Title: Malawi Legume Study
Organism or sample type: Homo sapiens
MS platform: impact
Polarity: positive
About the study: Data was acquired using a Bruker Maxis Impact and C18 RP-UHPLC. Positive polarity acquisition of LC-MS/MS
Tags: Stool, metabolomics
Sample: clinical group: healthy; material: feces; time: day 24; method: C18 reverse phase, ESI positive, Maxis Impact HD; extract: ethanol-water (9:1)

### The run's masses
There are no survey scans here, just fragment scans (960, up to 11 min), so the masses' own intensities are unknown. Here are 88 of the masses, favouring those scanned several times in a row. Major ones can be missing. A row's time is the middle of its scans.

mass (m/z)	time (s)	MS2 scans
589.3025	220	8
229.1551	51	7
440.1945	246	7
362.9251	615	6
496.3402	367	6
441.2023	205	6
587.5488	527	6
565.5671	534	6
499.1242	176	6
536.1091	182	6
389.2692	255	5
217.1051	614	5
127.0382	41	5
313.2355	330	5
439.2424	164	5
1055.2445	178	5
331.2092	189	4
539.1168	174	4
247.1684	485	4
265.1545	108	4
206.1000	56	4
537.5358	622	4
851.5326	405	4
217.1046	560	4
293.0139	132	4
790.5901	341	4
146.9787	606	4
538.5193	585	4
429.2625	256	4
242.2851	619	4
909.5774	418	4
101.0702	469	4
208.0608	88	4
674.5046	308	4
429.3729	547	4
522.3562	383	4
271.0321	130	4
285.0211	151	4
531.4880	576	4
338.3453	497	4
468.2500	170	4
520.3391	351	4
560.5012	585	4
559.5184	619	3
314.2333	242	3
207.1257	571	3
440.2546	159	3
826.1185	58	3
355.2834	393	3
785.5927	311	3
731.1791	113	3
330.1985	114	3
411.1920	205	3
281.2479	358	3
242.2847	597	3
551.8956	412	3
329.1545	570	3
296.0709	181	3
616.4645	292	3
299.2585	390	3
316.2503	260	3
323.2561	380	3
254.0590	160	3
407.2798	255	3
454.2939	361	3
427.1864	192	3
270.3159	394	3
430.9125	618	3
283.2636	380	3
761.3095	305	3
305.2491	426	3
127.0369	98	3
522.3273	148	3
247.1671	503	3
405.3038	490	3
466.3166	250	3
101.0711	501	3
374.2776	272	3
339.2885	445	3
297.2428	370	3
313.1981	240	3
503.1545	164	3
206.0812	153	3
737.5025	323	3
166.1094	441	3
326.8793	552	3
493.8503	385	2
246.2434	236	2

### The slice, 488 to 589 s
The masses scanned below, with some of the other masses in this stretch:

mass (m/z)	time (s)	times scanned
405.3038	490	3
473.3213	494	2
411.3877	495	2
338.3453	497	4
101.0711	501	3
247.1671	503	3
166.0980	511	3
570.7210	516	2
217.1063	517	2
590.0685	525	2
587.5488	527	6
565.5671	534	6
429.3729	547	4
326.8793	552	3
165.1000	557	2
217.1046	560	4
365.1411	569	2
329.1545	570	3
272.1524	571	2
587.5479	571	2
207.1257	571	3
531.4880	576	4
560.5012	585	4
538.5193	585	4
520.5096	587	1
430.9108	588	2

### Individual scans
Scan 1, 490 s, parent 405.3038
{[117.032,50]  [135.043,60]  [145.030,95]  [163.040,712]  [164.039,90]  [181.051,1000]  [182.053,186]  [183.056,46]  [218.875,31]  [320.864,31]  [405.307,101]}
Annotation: Tentatively hexadecyl 3-(3,4-dihydroxyphenyl)prop-2-enoate, CCCCCCCCCCCCCCCCOC(=O)C=Cc1ccc(O)c(O)c1 or a related isomer (C25H40O4, [M+H]+).
Peak formulas, by exact mass: 181.051 C9H9O4+; 163.040 C9H7O3+; 145.030 C9H5O2+; 135.043 C8H7O2+

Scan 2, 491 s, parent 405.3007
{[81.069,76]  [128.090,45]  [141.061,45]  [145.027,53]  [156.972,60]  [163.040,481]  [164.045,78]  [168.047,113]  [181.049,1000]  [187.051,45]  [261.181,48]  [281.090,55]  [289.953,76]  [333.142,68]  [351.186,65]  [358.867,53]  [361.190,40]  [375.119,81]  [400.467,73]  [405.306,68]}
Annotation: Ion C25H41O4+, likely [M+H]+ of C25H40O4; structure open. Class: Cinnamic acids and derivatives. This scan alone may not settle the call.
Peak formulas, by exact mass: 181.049 C9H9O4+; 163.040 C9H7O3+; 145.027 C9H5O2+; 81.069 C6H9+
Candidates for C25H40O4 [M+H]+, with the chance of each: 37% hexadecyl 3-(3,4-dihydroxyphenyl)prop-2-enoate, CCCCCCCCCCCCCCCCOC(=O)C=Cc1ccc(O)c(O)c1; 3% 3-[3,4-di(octan-2-yloxy)phenyl]prop-2-enoic acid, CCCCCCC(C)Oc1ccc(C=CC(=O)O)cc1OC(C)CCCCCC; 60% something else

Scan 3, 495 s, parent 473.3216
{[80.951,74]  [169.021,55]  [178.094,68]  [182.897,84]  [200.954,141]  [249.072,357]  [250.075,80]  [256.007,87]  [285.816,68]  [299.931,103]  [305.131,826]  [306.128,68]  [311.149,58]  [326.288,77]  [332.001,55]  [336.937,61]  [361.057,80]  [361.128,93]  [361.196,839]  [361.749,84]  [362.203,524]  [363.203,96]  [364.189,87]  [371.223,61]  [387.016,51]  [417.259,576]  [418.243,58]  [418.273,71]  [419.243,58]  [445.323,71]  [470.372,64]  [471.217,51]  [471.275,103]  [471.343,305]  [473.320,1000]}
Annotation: Ion C29H46O3P+, likely [M+H]+ of C29H45O3P; structure open.

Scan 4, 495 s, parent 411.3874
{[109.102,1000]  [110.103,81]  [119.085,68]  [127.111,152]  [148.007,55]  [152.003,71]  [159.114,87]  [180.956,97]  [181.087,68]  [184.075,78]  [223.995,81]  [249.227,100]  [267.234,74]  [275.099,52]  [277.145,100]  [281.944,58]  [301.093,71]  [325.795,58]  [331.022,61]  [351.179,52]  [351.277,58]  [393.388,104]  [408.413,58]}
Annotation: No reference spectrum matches. No formula scored well. By mass alone: 119.085 C9H11+, 109.102 C8H13+.

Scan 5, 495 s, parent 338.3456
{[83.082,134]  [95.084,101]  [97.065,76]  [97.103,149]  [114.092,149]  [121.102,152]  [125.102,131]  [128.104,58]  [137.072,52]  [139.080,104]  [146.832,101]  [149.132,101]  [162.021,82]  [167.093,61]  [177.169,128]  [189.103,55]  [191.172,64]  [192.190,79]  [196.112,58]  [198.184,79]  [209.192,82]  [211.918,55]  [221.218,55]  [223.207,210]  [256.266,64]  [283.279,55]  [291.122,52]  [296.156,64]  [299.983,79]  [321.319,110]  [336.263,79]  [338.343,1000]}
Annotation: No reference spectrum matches. No formula scored well. Neutral losses: NH3 to 321.319. By mass alone: 121.102 C9H13+.

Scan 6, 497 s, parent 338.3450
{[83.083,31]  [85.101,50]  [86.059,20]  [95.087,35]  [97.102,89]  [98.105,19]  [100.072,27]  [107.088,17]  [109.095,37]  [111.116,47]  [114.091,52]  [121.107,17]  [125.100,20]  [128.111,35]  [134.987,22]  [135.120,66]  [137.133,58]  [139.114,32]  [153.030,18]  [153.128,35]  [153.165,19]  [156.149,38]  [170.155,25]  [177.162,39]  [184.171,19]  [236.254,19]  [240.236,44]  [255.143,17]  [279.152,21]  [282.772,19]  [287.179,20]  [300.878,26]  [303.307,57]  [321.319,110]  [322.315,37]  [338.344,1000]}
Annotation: Ion formula C22H44NO+; adduct and structure open. This scan alone may not settle the call.

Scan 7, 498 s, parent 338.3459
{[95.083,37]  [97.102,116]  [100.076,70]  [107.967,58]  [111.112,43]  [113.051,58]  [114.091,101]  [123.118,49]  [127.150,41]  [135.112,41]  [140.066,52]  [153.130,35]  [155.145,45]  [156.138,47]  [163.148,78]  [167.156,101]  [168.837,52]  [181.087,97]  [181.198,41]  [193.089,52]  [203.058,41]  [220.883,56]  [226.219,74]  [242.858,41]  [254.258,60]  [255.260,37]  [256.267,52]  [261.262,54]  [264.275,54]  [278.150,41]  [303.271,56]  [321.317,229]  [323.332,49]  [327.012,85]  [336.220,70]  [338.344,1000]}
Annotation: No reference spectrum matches. No formula scored well. Neutral losses: NH3 to 321.317. By mass alone: 135.112 C5H15N2O2+, 97.102 C7H13+.

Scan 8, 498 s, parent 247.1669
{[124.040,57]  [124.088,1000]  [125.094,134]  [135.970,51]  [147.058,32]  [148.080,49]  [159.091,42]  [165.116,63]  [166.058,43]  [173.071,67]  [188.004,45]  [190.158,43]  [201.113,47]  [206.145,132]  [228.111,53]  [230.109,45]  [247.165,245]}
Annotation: Ion formula probably C12H19N6+. This scan alone may not settle the call.
Peak formulas, by exact mass: 247.165 C12H19N6+ (precursor); 201.113 C11H13N4+ (CH6N2 lost); 159.091 C10H11N2+ (C2H8N4 lost); 124.088 C6H10N3+ (C6H9N3 lost)

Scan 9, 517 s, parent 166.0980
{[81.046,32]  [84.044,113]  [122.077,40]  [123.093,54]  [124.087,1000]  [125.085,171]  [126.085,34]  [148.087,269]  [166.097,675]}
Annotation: Ion C8H12N3O+, likely [M+H]+ of C8H11N3O; structure open. Class: Organonitrogen compounds.
Peak formulas, by exact mass: 166.097 C8H12N3O+ (precursor); 148.087 C8H10N3+ (H2O lost); 124.087 C6H10N3+ (C2H2O lost); 84.044 C4H6NO+ (C4H6N2 lost)
Candidates for C8H11N3O [M+H]+, with the chance of each: 5% N-(4,6-dimethylpyrimidin-2-yl)acetamide, CC(=O)Nc1nc(C)cc(C)n1; 5% N-(2,5-dimethylpyrimidin-4-yl)acetamide, CC(=O)Nc1nc(C)ncc1C (in silico); 90% something else

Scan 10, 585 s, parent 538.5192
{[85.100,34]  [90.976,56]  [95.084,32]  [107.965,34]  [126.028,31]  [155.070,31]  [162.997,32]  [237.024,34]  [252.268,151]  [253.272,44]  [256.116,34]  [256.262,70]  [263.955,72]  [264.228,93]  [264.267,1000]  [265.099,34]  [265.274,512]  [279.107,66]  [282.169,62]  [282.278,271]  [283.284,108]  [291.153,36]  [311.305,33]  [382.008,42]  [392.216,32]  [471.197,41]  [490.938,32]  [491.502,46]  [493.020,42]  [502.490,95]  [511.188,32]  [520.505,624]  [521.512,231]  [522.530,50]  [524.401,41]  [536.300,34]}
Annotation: Cer 18:1;O2/16:0, C34H67NO3, [M+H]+; ceramide by its class-specific fragments.
Peak formulas, by exact mass: 520.505 C34H66NO2+ (H2O lost); 282.278 C18H36NO+; 264.267 C18H34N+; 256.262 C16H34NO+; 252.268 C17H34N+

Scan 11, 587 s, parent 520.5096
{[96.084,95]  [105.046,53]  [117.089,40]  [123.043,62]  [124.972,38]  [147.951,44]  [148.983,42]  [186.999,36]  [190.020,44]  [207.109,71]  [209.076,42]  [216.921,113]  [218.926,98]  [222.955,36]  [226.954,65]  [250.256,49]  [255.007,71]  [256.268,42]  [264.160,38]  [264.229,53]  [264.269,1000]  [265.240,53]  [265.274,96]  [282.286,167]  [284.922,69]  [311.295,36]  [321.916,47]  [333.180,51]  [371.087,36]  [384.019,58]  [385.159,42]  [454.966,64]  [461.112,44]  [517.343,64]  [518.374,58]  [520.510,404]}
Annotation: Appears at about the same time as scan 10, and the two masses fit one molecule, C34H67NO3, as [M+H]+ there and [M+H-H2O]+ here. The ion is then C34H66NO2+.
Peak formulas, by exact mass: 520.510 C34H66NO2+ (precursor); 264.269 C18H34N+

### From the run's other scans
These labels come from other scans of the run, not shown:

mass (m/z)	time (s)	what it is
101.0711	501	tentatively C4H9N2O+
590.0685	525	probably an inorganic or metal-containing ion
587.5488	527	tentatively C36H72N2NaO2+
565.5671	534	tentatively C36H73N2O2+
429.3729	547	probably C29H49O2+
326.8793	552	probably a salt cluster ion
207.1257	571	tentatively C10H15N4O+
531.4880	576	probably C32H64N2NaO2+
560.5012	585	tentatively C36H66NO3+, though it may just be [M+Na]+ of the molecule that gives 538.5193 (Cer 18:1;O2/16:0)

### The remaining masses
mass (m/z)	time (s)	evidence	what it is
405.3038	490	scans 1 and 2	tentatively hexadecyl 3-(3,4-dihydroxyphenyl)prop-2-enoate or an isomer, C25H40O4 [M+H]+
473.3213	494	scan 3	probably C29H45O3P [M+H]+
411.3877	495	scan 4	unknown
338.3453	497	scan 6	probably C22H44NO+
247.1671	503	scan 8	tentatively C12H19N6+
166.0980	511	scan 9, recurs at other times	probably C8H11N3O [M+H]+ (perhaps background, or a peak's tail)
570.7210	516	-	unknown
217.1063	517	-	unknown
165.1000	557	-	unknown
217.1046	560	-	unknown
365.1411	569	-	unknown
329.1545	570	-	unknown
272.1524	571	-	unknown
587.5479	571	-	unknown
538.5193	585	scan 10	Cer 18:1;O2/16:0, C34H67NO3 [M+H]+
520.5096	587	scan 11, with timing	probably [M+H-H2O]+ of the molecule that gives 538.5193 (Cer 18:1;O2/16:0)
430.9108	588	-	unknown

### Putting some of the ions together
- At 585 s, 2 masses probably come from one molecule, Cer 18:1;O2/16:0 (C34H67NO3): 538.5193 [M+H]+ and 520.5096 [M+H-H2O]+.